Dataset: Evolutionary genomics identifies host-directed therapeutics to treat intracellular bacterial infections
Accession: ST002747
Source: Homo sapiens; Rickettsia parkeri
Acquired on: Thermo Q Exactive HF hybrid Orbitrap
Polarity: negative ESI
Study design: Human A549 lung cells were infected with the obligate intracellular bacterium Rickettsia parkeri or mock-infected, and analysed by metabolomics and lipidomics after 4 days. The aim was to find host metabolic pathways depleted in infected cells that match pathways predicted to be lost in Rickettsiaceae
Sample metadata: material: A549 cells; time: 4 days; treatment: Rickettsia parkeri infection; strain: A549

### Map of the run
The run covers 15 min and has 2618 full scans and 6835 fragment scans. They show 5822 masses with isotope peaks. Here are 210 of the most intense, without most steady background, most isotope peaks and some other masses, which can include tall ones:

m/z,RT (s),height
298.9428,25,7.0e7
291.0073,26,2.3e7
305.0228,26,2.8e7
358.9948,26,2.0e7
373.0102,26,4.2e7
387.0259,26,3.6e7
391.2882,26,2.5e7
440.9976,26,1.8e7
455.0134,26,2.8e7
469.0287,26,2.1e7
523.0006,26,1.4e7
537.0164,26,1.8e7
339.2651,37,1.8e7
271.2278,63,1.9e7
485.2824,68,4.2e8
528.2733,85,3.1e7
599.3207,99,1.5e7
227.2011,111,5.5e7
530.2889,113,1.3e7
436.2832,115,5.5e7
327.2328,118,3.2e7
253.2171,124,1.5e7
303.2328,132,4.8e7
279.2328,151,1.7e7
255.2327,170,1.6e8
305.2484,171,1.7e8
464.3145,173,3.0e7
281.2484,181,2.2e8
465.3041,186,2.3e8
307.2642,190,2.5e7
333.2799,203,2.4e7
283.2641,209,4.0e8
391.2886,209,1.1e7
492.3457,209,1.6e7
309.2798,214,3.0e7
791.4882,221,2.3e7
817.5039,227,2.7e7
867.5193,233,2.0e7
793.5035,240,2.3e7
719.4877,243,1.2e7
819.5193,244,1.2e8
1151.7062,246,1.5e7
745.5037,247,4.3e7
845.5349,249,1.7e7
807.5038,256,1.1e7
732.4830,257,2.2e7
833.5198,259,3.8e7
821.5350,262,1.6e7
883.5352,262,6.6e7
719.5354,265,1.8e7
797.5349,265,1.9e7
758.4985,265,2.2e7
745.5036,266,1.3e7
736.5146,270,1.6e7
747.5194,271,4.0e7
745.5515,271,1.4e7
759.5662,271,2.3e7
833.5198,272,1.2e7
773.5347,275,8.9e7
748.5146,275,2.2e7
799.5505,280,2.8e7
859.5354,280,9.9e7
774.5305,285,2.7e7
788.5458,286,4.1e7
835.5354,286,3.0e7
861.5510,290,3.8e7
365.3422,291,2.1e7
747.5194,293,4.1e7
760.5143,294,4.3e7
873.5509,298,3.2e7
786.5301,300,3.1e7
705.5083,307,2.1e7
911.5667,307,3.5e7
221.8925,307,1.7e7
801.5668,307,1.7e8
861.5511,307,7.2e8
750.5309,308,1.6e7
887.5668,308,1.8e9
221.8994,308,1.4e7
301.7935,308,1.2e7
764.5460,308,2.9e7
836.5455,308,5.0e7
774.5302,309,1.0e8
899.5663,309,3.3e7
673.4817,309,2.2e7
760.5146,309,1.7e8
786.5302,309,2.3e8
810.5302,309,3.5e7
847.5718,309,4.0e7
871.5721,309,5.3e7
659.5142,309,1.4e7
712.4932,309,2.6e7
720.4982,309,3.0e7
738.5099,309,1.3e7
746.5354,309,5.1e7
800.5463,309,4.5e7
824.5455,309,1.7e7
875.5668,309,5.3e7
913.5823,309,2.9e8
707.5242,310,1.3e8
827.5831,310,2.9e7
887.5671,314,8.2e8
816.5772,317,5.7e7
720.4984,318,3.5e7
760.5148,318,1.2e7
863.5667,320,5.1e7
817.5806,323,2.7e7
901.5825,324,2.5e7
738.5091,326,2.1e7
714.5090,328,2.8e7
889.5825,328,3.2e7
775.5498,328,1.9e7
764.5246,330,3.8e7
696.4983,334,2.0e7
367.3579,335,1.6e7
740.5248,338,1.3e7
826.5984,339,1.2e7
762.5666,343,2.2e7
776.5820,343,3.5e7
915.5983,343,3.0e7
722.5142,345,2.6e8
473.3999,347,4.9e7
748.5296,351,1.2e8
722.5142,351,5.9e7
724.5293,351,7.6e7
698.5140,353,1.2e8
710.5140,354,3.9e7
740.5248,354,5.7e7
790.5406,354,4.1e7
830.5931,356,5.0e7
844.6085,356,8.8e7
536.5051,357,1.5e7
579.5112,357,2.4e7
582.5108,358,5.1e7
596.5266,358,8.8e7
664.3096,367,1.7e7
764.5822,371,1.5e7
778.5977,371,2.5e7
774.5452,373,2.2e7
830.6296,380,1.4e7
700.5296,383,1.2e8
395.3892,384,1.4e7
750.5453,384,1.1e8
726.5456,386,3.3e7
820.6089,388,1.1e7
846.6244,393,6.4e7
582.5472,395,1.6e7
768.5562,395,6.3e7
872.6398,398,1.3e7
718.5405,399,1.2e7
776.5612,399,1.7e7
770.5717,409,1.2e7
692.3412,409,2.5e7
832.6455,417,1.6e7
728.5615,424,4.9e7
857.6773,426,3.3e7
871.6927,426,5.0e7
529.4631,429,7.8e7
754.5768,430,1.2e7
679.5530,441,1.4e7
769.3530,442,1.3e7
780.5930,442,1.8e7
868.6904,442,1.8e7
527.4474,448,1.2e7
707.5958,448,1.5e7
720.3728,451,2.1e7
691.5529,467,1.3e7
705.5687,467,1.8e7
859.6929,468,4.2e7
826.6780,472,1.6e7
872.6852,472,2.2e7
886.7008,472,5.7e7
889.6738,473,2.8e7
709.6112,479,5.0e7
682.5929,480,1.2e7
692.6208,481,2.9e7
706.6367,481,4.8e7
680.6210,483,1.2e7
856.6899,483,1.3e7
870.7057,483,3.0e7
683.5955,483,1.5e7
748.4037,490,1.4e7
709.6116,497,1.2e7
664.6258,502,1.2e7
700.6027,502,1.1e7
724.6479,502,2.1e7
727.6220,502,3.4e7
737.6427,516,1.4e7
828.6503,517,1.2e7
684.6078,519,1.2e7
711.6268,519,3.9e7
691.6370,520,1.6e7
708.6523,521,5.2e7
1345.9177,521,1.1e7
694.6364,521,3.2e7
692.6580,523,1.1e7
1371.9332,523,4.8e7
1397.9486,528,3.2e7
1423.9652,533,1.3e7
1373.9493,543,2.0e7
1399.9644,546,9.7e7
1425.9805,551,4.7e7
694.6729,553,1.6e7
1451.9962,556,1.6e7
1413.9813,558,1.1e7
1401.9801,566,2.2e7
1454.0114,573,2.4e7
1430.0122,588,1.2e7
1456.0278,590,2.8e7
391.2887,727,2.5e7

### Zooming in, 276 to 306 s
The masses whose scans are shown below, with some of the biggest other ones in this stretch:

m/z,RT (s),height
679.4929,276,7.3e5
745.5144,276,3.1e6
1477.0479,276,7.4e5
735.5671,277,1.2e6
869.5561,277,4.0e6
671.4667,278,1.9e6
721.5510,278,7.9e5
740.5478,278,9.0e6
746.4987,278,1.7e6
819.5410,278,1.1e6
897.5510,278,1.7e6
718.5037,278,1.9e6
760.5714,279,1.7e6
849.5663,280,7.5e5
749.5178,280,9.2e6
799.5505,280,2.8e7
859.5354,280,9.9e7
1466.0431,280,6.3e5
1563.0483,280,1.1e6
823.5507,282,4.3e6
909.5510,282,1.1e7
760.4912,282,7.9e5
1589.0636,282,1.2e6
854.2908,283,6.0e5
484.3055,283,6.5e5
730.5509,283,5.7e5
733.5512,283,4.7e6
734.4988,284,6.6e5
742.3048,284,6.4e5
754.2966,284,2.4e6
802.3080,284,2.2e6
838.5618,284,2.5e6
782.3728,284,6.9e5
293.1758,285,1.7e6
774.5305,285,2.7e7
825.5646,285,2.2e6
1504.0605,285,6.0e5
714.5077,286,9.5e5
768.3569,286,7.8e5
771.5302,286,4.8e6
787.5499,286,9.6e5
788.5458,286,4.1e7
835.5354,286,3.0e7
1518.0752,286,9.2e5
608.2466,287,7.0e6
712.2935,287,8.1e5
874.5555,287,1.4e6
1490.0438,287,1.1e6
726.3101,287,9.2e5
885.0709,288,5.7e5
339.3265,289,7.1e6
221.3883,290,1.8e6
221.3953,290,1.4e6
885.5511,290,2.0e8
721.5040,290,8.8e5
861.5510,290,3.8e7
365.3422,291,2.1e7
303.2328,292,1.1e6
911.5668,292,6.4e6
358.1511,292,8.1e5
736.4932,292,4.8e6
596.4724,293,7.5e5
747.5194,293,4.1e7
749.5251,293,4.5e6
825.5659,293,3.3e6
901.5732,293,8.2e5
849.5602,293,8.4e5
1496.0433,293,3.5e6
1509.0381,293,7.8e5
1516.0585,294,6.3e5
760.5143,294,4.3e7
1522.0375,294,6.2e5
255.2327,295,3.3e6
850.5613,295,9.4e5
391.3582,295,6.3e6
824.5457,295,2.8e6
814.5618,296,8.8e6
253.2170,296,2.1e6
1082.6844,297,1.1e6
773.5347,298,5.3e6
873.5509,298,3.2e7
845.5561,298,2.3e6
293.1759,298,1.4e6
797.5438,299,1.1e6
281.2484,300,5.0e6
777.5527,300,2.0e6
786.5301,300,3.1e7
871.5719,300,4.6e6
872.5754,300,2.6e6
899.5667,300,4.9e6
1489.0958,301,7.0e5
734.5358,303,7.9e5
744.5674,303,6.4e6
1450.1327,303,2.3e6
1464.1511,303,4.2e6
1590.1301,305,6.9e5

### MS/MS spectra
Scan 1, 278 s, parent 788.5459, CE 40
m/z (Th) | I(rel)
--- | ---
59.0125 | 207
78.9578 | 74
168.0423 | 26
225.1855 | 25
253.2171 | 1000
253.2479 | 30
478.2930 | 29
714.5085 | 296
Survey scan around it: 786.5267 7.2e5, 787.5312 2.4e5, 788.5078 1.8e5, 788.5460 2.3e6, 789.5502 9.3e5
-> Fragments: 714.5085 C39H73NO8P-, 253.2171 C16H29O2-. Fragments are those of a phosphatidylcholine. Mass fits PC 16:1_16:1, C40H76NO8P, as [M+CH3COO]-.

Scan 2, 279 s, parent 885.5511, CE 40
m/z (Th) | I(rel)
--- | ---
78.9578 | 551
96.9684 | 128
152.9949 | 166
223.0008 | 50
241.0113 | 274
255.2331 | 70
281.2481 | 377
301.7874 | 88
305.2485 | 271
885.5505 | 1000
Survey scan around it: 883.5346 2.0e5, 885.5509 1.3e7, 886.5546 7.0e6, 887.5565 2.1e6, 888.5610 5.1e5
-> Assigned product ions: 305.2485 C20H33O2-, 281.2481 C18H33O2-, 255.2331 C16H31O2-, 241.0113 C6H10O8P-, 223.0008 C6H8O7P-, 152.9949 C3H6O5P-. phosphatidylinositol; PI 18:1_20:3; C47H83O13P; [M-H]-.

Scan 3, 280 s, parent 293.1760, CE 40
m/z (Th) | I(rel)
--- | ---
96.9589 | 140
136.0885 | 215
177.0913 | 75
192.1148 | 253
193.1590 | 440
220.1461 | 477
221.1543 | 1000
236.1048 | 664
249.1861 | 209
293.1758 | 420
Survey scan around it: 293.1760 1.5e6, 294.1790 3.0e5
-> Fragments: 221.1543 C14H21O2-, 193.1590 C13H21O-. The ion is best explained as C17H25O4-.

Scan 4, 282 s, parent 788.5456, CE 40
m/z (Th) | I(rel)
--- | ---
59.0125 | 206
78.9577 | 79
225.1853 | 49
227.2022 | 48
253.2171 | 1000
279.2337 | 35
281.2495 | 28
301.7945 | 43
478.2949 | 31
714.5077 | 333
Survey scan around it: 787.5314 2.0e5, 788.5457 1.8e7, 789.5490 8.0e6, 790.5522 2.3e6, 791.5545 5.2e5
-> Level 3: PC 16:1_16:1 | C40H76NO8P | [M+CH3COO]-.

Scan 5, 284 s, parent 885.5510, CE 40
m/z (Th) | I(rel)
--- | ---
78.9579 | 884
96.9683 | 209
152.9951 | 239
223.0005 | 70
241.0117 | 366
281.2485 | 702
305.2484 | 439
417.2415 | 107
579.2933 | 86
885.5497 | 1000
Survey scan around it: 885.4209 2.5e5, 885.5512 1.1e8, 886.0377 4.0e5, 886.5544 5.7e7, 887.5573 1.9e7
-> Assigned product ions: 305.2484 C20H33O2-, 281.2485 C18H33O2-, 241.0117 C6H10O8P-, 152.9951 C3H6O5P-. Fragments are those of a phosphatidylinositol. Mass fits PI 18:1_20:3, C47H83O13P, as [M-H]-.

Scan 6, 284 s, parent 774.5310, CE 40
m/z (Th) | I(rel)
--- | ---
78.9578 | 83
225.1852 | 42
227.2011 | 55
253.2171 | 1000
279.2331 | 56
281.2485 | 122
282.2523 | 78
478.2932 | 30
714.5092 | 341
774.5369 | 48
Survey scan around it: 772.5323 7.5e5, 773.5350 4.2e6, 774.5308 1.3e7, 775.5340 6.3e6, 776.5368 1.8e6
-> Elutes with scan 1, and the two masses fit one molecule, C40H76NO8P, as [M+CH3COO]- there and [M+HCOO]- here. Lipid: PC 16:1_16:1 (C40H76NO8P, [M+HCOO]-).

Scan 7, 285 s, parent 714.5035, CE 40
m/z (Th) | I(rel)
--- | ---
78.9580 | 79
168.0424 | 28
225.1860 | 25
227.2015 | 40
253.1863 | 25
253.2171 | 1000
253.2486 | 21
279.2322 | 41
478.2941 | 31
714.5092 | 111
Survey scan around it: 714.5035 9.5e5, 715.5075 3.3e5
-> Unknown.

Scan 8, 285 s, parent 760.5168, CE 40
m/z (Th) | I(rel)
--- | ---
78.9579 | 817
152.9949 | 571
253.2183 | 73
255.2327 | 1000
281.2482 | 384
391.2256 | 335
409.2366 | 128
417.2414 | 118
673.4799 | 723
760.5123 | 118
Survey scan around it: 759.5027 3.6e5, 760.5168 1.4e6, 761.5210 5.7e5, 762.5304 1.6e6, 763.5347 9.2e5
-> Level 3: PS 16:0_18:1 | C40H76NO10P | [M-H]-.

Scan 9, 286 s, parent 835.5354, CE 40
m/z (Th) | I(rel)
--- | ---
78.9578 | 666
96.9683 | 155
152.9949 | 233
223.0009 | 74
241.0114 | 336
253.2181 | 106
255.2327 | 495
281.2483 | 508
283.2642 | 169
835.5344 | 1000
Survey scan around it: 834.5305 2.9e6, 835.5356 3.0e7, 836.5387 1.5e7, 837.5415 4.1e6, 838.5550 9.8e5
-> [M-H]- of PI 16:0_18:1, C43H81O13P (rule-based lipid annotation).

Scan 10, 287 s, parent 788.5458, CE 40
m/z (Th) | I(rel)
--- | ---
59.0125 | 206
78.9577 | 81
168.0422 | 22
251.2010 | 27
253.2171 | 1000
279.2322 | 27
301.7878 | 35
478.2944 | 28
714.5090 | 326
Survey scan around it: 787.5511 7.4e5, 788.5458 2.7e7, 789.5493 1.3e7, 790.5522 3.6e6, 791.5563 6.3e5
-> Assigned product ions: 714.5090 C39H73NO8P-, 253.2171 C16H29O2-. PC 16:1_16:1, C40H76NO8P, [M+CH3COO]-; phosphatidylcholine by its class-specific fragments.

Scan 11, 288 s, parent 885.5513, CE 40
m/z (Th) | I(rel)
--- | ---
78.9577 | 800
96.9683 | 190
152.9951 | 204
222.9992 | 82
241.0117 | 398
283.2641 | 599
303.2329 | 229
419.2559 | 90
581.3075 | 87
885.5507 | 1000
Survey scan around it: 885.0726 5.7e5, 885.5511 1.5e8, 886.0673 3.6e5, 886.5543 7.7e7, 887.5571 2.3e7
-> [M-H]- of PI 18:0_20:4, C47H83O13P (rule-based lipid annotation).

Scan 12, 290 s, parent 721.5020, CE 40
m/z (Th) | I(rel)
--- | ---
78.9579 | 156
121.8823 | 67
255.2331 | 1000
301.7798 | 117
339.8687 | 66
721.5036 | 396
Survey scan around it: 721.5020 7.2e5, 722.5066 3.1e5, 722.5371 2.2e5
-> Ion formula probably C38H74O10P-.

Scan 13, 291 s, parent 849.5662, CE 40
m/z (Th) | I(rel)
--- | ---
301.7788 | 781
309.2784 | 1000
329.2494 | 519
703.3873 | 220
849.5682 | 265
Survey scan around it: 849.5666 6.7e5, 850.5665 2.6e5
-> The ion is C48H82O10P-.

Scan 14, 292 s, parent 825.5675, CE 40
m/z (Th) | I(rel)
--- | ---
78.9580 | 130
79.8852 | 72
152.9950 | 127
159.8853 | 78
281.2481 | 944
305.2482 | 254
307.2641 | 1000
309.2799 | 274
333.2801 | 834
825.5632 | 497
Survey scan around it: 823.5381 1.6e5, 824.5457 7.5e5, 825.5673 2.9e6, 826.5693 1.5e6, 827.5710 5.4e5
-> Level 3: PG 40:4 | C46H83O10P | [M-H]-.

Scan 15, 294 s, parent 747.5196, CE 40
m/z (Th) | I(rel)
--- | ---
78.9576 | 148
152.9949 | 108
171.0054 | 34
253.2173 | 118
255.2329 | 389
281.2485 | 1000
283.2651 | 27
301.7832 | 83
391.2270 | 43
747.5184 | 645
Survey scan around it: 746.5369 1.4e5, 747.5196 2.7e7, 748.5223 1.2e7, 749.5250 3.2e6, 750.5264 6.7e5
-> PG 16:0_18:1, C40H77O10P, [M-H]-; phosphatidylglycerol (or its isomer BMP) by its class-specific fragments.

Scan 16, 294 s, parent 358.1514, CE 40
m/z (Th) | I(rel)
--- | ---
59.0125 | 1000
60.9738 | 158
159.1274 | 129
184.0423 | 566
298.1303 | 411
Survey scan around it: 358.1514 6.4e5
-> Neutral losses: C2H4O2 to 298.1303. Ion formula probably C16H24NO8-.

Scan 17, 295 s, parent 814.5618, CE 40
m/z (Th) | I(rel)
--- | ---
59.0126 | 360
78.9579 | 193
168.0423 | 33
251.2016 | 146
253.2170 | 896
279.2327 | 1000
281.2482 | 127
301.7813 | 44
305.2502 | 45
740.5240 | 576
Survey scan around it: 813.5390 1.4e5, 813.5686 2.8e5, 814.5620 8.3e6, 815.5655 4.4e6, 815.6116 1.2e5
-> Assigned ions: 740.5240 C41H75NO8P-, 279.2327 C18H31O2-, 253.2170 C16H29O2-, 251.2016 C16H27O2-. Lipid: PC 16:1_18:2 (C42H78NO8P, [M+CH3COO]-).

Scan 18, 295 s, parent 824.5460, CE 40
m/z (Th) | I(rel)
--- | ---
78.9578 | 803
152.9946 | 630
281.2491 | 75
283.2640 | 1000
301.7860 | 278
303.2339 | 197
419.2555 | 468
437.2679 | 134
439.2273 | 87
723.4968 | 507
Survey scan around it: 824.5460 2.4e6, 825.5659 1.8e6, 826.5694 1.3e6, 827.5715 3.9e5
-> Lipid PS 39:4 (C45H80NO10P, [M-H]-); chains and positions are not fixed.

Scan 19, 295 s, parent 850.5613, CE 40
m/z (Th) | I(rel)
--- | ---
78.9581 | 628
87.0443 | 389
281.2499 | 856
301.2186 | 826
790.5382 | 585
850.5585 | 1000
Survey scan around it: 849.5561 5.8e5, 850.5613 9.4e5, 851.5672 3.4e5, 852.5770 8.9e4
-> Level 3: PC 18:1_20:5 | C46H80NO8P | [M+HCOO]-.

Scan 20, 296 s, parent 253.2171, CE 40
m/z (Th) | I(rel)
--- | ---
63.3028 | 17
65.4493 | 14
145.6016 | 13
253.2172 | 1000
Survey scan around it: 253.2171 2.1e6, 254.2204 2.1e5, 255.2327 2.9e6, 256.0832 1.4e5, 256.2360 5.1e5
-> Ion formula probably C16H29O2-. A better scan would help confirm this.

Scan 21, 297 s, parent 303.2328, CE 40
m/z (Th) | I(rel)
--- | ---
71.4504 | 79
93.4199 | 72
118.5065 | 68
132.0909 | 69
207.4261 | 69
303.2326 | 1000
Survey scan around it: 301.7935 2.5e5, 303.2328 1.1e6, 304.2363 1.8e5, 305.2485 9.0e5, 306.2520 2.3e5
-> The ion is C20H31O2-. A better scan would help confirm this.

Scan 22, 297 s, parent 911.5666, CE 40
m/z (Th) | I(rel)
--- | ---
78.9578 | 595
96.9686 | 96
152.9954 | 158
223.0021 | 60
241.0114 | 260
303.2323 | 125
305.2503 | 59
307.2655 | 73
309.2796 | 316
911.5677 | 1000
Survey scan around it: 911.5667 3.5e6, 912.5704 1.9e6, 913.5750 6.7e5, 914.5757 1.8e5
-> Fragments: 309.2796 C20H37O2-, 241.0114 C6H10O8P-. Fragments are those of a phosphatidylinositol. Mass fits PI 20:1_20:4, C49H85O13P, as [M-H]-.

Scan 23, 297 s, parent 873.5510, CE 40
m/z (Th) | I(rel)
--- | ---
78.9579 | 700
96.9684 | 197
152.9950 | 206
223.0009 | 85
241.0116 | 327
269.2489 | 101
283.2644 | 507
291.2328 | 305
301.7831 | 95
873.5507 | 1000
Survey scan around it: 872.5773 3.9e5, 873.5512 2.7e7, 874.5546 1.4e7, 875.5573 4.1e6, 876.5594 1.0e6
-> PI 18:0_19:3, C46H83O13P, [M-H]-; phosphatidylinositol by its class-specific fragments.

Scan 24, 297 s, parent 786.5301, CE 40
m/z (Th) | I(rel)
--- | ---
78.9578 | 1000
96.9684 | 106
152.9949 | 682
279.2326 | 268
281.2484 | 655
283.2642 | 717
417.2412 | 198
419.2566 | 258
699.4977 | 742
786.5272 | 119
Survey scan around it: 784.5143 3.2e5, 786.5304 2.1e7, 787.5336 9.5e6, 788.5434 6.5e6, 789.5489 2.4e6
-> [M-H]- of PS 36:2, C42H78NO10P (rule-based lipid annotation).

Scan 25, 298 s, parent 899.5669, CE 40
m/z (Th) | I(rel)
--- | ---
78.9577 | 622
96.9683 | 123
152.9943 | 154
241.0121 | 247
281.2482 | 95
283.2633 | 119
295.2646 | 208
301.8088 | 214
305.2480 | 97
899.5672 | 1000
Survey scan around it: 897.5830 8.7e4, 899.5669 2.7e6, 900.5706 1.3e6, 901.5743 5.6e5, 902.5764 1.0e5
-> [M-H]- of PI 39:4, C48H85O13P (rule-based lipid annotation).

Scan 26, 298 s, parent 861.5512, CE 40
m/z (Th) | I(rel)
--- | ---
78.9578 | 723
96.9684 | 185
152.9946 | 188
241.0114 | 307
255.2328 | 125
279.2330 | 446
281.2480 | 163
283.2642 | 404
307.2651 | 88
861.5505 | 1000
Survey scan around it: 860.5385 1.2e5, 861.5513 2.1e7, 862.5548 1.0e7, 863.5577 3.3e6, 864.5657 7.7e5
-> Fragment formulas: 283.2642 C18H35O2-, 279.2330 C18H31O2-. PI 36:2, C45H83O13P, [M-H]-; phosphatidylinositol by its class-specific fragments.

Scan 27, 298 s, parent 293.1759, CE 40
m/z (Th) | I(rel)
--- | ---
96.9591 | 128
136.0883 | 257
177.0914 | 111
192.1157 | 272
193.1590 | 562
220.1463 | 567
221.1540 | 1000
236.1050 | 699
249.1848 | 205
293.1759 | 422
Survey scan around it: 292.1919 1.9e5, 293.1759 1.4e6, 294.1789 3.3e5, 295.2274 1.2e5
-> Fragments: 221.1540 C14H21O2-, 193.1590 C13H21O-. Level 4: C17H25O4-.

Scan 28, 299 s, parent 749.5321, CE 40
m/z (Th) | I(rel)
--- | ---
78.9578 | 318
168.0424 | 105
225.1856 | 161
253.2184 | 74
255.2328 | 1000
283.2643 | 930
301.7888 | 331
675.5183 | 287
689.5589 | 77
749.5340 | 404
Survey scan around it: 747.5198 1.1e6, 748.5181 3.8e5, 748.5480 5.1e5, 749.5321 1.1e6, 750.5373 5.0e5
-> Ion formula probably C40H78O10P-.

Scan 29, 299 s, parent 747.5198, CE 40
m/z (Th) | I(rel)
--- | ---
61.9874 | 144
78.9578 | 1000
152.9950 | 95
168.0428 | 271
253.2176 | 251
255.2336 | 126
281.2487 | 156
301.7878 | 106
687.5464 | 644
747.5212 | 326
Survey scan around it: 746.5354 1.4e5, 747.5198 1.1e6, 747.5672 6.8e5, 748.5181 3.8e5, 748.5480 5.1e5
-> The ion is C40H76O10P-. A better scan would help confirm this.

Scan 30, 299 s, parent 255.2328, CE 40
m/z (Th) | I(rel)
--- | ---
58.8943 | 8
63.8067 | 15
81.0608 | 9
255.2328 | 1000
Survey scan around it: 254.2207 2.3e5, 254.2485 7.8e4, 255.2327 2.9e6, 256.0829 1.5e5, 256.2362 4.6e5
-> Ion formula probably C16H31O2-. A better scan would help confirm this.

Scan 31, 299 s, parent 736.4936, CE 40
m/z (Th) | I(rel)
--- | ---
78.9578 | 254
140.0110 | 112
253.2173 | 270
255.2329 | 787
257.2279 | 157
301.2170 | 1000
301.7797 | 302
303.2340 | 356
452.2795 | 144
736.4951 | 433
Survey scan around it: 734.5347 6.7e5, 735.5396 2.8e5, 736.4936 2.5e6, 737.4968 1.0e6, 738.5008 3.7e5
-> Peaks explained: 301.2170 C20H29O2-, 257.2279 C19H29-, 255.2329 C16H31O2-, 253.2173 C16H29O2-. phosphatidylethanolamine; PE 36:5; C41H72NO8P; [M-H]-. Only the total of carbons and double bonds is known.

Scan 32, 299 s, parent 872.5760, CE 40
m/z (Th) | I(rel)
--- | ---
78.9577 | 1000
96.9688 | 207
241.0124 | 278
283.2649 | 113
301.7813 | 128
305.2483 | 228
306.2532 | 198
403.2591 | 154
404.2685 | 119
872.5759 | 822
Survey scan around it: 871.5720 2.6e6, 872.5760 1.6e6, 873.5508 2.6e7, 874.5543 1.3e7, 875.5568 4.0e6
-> Ion formula probably C47H84O12P-. The selected precursor is its M+1 isotope peak.

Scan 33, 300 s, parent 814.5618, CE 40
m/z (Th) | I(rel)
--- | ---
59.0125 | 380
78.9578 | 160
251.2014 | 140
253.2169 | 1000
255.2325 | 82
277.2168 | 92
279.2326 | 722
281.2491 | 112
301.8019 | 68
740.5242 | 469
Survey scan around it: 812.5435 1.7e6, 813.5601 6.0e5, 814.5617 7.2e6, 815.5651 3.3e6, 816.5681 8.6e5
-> Fragments: 740.5242 C41H75NO8P-, 279.2326 C18H31O2-, 253.2169 C16H29O2-. [M+CH3COO]- of PC 16:1_18:2, C42H78NO8P (rule-based lipid annotation). Double-bond positions are not determined.

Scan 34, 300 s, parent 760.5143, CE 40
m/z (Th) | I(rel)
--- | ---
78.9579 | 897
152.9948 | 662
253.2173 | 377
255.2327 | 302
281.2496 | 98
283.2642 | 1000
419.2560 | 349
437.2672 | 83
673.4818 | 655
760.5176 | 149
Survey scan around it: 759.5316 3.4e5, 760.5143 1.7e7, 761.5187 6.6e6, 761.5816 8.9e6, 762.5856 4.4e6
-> Assigned product ions: 673.4818 C37H70O8P-, 283.2642 C18H35O2-, 152.9948 C3H6O5P-. phosphatidylserine; PS 16:1_18:0; C40H76NO10P; [M-H]-. Chain lengths come from the fragments; sn-positions and double-bond positions are open.

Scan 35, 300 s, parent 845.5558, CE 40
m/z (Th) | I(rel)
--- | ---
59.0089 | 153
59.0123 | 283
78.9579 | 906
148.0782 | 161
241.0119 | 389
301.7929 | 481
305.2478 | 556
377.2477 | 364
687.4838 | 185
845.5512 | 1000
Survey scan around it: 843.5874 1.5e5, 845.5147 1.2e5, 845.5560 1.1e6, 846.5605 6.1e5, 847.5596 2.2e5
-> Fragment formulas: 305.2478 C20H33O2-, 241.0119 C6H10O8P-. Ion formula probably C45H82O12P-.

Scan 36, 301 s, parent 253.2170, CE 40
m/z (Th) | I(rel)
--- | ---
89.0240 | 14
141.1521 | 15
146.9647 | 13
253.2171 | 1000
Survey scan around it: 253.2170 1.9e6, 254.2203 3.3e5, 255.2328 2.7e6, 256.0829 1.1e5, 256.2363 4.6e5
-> Ion formula probably C16H29O2-. A better scan would help confirm this.

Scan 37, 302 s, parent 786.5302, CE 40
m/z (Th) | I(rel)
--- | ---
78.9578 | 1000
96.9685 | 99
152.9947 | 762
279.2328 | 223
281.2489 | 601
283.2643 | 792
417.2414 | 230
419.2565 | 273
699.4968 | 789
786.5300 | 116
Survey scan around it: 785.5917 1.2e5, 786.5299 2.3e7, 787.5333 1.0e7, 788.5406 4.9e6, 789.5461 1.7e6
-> Peaks explained: 699.4968 C39H72O8P-, 283.2643 C18H35O2-, 281.2489 C18H33O2-, 152.9947 C3H6O5P-. PS 36:2, C42H78NO10P, [M-H]-; phosphatidylserine by its class-specific fragments.

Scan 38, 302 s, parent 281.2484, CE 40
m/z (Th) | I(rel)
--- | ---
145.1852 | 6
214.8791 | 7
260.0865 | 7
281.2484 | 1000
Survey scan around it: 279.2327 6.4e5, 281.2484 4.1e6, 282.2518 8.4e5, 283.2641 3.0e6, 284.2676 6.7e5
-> Ion formula probably C18H33O2-. A better scan would help confirm this.

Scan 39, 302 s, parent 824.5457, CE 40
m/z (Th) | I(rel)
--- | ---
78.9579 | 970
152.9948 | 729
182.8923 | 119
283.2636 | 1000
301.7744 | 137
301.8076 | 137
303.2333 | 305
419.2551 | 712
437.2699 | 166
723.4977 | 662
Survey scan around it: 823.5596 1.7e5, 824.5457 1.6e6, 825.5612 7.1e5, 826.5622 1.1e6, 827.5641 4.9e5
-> Fragments: 723.4977 C41H72O8P-, 419.2551 C21H40O6P-, 283.2636 C18H35O2-, 152.9948 C3H6O5P-. Lipid PS 39:4 (C45H80NO10P, [M-H]-); chains and positions are not fixed.

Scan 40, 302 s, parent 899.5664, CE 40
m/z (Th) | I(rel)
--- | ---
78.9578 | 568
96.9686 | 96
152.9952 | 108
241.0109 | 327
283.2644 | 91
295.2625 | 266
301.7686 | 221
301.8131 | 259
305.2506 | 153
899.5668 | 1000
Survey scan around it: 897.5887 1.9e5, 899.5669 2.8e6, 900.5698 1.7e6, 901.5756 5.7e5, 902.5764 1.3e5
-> Assigned product ions: 283.2644 C18H35O2-, 241.0109 C6H10O8P-, 152.9952 C3H6O5P-, 96.9686 H2O4P-. The ion is C48H84O13P-.

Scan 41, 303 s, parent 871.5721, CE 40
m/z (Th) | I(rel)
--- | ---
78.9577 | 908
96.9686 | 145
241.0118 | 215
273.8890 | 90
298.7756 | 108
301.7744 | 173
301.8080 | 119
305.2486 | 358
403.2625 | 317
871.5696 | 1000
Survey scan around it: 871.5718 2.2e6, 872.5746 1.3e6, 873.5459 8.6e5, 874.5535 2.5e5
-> The ion is C47H84O12P-.

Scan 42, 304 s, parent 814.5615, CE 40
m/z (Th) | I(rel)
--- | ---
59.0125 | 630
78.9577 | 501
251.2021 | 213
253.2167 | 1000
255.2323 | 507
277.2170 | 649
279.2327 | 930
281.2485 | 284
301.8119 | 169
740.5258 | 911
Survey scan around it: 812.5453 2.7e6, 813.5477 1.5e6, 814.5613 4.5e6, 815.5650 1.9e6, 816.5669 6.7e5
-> Peaks explained: 279.2327 C18H31O2-, 277.2170 C18H29O2-, 255.2323 C16H31O2-, 253.2167 C16H29O2-. [M+CH3COO]- of PC 34:3, C42H78NO8P (rule-based lipid annotation). Only the total of carbons and double bonds is known.

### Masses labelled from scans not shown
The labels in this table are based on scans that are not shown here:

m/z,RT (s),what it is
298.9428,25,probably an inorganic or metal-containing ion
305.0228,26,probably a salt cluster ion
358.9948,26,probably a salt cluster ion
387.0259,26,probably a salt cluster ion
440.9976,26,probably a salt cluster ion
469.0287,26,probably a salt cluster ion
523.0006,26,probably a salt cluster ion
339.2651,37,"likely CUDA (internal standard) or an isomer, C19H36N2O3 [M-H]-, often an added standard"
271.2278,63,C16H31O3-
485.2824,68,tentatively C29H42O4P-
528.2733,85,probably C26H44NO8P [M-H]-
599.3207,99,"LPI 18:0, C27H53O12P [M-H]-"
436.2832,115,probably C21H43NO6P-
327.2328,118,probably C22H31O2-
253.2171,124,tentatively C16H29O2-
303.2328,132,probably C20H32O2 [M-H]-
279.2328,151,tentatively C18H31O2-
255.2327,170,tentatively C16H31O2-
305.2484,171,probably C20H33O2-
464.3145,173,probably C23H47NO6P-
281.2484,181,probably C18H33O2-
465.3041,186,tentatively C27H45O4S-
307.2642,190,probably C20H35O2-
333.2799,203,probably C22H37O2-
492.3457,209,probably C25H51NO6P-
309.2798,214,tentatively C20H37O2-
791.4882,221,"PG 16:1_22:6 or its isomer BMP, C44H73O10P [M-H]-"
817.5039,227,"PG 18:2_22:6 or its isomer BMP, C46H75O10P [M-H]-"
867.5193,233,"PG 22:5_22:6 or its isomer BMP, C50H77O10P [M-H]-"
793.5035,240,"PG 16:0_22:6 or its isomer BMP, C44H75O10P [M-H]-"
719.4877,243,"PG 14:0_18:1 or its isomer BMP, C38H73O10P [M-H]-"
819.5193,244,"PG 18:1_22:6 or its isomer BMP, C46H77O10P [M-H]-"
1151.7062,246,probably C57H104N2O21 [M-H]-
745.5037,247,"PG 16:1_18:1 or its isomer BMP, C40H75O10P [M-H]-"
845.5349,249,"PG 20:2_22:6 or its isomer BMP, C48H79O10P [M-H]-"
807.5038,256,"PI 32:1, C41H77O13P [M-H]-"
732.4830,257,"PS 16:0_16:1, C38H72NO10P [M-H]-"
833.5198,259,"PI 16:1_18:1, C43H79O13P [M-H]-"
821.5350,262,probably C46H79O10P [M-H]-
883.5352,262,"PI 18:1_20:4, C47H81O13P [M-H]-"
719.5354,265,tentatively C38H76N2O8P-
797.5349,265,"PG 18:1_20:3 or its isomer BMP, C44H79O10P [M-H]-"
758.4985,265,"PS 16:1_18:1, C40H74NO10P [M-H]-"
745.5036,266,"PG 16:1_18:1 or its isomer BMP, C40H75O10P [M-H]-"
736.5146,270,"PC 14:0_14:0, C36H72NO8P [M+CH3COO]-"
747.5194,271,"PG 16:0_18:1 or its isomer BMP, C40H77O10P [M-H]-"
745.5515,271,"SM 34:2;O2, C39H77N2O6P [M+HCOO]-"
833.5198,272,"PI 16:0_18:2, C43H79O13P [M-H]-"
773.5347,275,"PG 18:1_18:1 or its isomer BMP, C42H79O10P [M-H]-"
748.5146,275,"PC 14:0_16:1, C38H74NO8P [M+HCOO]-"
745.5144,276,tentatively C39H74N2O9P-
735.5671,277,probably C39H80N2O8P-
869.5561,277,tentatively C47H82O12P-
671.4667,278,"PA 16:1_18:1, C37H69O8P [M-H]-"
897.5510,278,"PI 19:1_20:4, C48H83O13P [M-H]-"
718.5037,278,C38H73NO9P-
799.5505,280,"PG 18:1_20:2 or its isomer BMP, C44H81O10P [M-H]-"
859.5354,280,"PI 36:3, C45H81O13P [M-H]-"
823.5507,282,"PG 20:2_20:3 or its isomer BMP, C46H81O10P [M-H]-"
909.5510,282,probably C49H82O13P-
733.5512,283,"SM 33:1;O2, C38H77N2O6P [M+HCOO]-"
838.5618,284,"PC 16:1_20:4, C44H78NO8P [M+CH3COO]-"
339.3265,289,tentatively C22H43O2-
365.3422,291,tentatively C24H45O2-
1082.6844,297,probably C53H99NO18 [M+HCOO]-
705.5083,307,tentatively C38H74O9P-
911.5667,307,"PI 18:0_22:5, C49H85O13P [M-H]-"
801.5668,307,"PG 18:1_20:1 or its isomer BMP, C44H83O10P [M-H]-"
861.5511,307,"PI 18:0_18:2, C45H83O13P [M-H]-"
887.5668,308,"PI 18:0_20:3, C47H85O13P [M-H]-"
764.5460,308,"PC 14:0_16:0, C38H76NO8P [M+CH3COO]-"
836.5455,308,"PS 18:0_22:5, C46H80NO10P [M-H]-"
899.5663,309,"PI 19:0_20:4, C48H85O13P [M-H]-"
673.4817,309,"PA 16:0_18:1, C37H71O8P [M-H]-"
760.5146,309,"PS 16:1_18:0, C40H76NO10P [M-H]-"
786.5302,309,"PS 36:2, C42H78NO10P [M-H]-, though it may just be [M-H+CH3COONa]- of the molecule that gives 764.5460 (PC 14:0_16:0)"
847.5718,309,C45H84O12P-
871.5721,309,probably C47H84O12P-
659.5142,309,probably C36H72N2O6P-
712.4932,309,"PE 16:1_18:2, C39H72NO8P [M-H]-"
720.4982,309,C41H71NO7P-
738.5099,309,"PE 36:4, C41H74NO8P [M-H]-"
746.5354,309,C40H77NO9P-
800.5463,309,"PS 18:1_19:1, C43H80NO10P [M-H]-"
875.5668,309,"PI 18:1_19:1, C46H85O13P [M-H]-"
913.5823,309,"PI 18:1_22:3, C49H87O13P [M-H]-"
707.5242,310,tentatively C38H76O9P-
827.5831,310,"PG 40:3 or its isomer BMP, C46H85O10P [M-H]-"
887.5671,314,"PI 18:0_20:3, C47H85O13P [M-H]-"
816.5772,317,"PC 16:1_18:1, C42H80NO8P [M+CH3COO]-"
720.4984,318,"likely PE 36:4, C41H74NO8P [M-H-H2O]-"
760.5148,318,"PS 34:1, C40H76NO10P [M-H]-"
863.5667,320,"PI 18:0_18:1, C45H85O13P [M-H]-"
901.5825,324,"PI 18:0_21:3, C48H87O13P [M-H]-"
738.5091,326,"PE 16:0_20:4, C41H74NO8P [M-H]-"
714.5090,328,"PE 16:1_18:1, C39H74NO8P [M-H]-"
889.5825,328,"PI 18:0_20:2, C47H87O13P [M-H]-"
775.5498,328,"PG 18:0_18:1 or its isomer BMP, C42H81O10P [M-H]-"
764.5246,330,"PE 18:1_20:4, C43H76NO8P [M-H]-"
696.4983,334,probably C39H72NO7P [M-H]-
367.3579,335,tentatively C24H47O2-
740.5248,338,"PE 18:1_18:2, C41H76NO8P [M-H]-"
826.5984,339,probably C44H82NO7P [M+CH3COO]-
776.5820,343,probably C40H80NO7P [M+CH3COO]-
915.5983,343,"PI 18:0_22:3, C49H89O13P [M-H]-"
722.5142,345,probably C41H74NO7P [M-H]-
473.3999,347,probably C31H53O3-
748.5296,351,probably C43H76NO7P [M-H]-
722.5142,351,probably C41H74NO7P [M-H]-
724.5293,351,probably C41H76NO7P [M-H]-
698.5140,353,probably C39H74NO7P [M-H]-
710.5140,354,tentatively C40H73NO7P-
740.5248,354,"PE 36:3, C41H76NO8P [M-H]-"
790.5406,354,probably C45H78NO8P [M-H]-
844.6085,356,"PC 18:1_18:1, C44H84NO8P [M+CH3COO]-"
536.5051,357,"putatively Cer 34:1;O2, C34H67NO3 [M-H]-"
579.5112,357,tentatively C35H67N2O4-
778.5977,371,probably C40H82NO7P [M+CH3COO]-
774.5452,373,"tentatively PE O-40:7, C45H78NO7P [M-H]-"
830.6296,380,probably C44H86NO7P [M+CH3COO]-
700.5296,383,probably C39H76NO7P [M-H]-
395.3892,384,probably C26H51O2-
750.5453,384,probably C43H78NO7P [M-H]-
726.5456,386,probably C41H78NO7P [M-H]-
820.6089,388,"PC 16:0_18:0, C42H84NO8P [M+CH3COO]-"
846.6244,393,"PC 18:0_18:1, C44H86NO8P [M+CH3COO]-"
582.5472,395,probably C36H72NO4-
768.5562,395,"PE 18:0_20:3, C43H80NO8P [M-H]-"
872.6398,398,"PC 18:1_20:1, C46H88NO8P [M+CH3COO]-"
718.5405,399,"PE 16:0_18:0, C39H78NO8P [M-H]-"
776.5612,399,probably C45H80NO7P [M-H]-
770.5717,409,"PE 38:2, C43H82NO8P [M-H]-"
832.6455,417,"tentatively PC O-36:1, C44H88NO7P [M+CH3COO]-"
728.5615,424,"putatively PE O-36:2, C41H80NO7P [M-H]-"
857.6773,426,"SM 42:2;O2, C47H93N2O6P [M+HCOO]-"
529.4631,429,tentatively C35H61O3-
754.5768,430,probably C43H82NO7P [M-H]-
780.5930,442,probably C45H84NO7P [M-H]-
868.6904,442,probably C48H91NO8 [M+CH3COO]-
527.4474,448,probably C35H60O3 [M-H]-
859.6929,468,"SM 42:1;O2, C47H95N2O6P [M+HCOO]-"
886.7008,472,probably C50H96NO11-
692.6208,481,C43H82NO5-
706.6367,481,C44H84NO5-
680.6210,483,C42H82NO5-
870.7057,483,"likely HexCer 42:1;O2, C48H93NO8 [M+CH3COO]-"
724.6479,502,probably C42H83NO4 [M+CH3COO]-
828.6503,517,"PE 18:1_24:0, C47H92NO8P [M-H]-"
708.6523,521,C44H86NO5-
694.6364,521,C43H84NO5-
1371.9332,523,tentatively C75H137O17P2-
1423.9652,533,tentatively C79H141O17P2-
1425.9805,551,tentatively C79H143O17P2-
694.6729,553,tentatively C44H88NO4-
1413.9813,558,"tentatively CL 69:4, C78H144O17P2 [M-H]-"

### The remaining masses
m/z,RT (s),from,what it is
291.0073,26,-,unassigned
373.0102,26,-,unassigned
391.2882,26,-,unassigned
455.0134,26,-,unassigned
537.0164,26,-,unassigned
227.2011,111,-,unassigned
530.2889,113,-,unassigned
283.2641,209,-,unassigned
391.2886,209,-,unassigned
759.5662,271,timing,probably [M+CH3COO]- of the molecule that gives 745.5515 (SM 34:2;O2)
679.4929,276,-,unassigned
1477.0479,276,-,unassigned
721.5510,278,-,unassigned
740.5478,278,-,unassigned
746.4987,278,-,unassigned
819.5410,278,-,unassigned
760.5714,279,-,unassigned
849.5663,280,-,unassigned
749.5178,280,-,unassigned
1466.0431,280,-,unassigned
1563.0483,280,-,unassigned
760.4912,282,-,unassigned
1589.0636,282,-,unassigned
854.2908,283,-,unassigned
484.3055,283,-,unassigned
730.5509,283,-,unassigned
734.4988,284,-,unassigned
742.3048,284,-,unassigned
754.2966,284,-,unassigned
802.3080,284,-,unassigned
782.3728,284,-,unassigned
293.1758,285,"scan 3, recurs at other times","C17H25O4- (perhaps background, or a peak's tail)"
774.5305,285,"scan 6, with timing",probably [M+HCOO]- of the molecule that gives 788.5458 (PC 16:1_16:1)
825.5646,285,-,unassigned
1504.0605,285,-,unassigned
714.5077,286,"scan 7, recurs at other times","unassigned (perhaps background, or a peak's tail)"
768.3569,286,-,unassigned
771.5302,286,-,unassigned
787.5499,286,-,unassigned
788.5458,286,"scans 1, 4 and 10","PC 16:1_16:1, C40H76NO8P [M+CH3COO]-"
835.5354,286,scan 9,"PI 16:0_18:1, C43H81O13P [M-H]-"
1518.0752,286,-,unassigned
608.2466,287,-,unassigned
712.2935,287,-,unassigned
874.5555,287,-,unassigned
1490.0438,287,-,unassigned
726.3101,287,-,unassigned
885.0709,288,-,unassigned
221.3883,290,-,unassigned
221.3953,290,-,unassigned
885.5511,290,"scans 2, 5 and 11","PI 18:1_20:3, C47H83O13P [M-H]-"
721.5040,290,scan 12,tentatively C38H74O10P-
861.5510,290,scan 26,"PI 36:2, C45H83O13P [M-H]-"
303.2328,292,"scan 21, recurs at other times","probably C20H31O2- (perhaps background, or a peak's tail)"
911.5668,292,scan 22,"PI 20:1_20:4, C49H85O13P [M-H]-"
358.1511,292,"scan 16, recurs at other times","tentatively C16H24NO8- (perhaps background, or a peak's tail)"
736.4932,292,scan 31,"PE 36:5, C41H72NO8P [M-H]-"
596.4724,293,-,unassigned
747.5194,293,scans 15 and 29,"PG 16:0_18:1 or its isomer BMP, C40H77O10P [M-H]-"
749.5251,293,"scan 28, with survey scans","probably an isotope peak of 747.5194, and not the ion that its scan alone suggests"
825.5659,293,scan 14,"PG 40:4 or its isomer BMP, C46H83O10P [M-H]-"
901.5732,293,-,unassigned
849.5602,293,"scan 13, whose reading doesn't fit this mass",unassigned
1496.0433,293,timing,probably [2M-H]- of the molecule that gives 747.5194 (PG 16:0_18:1 or its isomer BMP)
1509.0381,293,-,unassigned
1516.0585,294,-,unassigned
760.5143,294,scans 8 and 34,"PS 16:0_18:1, C40H76NO10P [M-H]-"
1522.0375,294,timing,probably [2M-H]- of the molecule that gives 760.5143 (PS 16:0_18:1)
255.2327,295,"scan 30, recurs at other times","tentatively C16H31O2- (perhaps background, or a peak's tail)"
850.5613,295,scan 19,"PC 18:1_20:5, C46H80NO8P [M+HCOO]-"
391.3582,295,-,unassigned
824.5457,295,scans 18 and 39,"PS 39:4, C45H80NO10P [M-H]-"
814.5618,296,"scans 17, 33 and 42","PC 16:1_18:2, C42H78NO8P [M+CH3COO]-"
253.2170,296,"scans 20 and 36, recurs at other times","tentatively C16H29O2- (perhaps background, or a peak's tail)"
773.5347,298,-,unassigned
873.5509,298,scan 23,"PI 18:0_19:3, C46H83O13P [M-H]-"
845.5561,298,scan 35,tentatively C45H82O12P-
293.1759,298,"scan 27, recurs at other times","C17H25O4- (perhaps background, or a peak's tail)"
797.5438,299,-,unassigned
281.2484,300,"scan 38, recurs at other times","tentatively C18H33O2- (perhaps background, or a peak's tail)"
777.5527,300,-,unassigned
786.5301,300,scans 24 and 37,"PS 36:2, C42H78NO10P [M-H]-"
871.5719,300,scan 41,probably C47H84O12P-
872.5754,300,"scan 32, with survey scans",probably an isotope peak of 871.5719
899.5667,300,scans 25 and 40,"PI 39:4, C48H85O13P [M-H]-"
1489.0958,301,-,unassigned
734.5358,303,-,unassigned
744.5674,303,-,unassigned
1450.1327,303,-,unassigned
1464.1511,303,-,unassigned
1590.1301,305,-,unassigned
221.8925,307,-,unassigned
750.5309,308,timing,probably [M+HCOO]- of the molecule that gives 764.5460 (PC 14:0_16:0)
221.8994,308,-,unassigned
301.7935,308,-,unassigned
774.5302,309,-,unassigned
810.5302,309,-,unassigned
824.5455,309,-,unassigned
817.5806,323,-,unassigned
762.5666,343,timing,probably [M+HCOO]- of the molecule that gives 776.5820 (C40H80NO7P)
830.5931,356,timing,probably [M+HCOO]- of the molecule that gives 844.6085 (PC 18:1_18:1)
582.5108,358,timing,probably [M+HCOO]- of the molecule that gives 536.5051 (putatively Cer 34:1;O2)
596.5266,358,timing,probably [M+CH3COO]- of the molecule that gives 536.5051 (putatively Cer 34:1;O2)
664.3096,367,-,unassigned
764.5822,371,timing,probably [M+HCOO]- of the molecule that gives 778.5977 (C40H82NO7P)
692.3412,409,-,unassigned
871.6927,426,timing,probably [M+CH3COO]- of the molecule that gives 857.6773 (SM 42:2;O2)
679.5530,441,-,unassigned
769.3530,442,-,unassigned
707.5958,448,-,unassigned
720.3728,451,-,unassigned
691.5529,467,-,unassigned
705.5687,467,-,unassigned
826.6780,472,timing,probably [M-H]- of the molecule that gives 886.7008 (C48H93NO9)
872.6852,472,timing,probably [M+HCOO]- of the molecule that gives 886.7008 (C48H93NO9)
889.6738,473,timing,probably [M+NO3]- of the molecule that gives 886.7008 (C48H93NO9)
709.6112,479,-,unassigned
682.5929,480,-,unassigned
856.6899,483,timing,probably [M+HCOO]- of the molecule that gives 870.7057 (likely HexCer 42:1;O2)
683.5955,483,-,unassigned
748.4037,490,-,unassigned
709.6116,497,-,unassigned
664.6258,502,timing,probably [M-H]- of the molecule that gives 724.6479 (C42H83NO4)
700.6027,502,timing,probably [M+Cl]- of the molecule that gives 724.6479 (C42H83NO4)
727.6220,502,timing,probably [M+NO3]- of the molecule that gives 724.6479 (C42H83NO4)
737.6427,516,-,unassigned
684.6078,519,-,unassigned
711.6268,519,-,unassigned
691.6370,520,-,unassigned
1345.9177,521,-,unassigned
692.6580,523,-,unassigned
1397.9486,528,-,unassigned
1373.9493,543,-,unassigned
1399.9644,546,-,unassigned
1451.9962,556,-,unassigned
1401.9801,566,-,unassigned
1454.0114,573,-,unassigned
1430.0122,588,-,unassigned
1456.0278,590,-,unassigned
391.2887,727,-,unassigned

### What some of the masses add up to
- At 271 s, 2 masses probably come from one molecule, SM 34:2;O2 (C39H77N2O6P): 745.5515 [M+HCOO]- and 759.5662 [M+CH3COO]-.
- At 286 s, 2 masses probably come from one molecule, PC 16:1_16:1 (C40H76NO8P): 788.5458 [M+CH3COO]- and 774.5305 [M+HCOO]-.
- At 293 s, 2 masses probably come from one molecule, PG 16:0_18:1 or its isomer BMP (C40H77O10P): 747.5194 [M-H]- and 1496.0433 [2M-H]-.
- At 294 s, 2 masses probably come from one molecule, PS 16:0_18:1 (C40H76NO10P): 760.5143 [M-H]- and 1522.0375 [2M-H]-.
- At 308 s, 2 masses probably come from one molecule, PC 14:0_16:0 (C38H76NO8P): 764.5460 [M+CH3COO]- and 750.5309 [M+HCOO]-.
- At 343 s, 2 masses probably come from one molecule, C40H80NO7P: 776.5820 [M+CH3COO]- and 762.5666 [M+HCOO]-.
- At 356 s, 2 masses probably come from one molecule, PC 18:1_18:1 (C44H84NO8P): 844.6085 [M+CH3COO]- and 830.5931 [M+HCOO]-.
- At 357 s, 3 masses probably come from one molecule, putatively Cer 34:1;O2 (C34H67NO3): 536.5051 [M-H]-, 582.5108 [M+HCOO]- and 596.5266 [M+CH3COO]-.
- At 371 s, 2 masses probably come from one molecule, C40H82NO7P: 778.5977 [M+CH3COO]- and 764.5822 [M+HCOO]-.
- At 426 s, 2 masses probably come from one molecule, SM 42:2;O2 (C47H93N2O6P): 857.6773 [M+HCOO]- and 871.6927 [M+CH3COO]-.
- At 472 s, 4 masses probably come from one molecule, C48H93NO9: 886.7008 [M+CH3COO]-, 826.6780 [M-H]-, 872.6852 [M+HCOO]- and 889.6738 [M+NO3]-.
- At 483 s, 2 masses probably come from one molecule, likely HexCer 42:1;O2 (C48H93NO8): 870.7057 [M+CH3COO]- and 856.6899 [M+HCOO]-.
- At 502 s, 4 masses probably come from one molecule, C42H83NO4: 724.6479 [M+CH3COO]-, 664.6258 [M-H]-, 700.6027 [M+Cl]- and 727.6220 [M+NO3]-.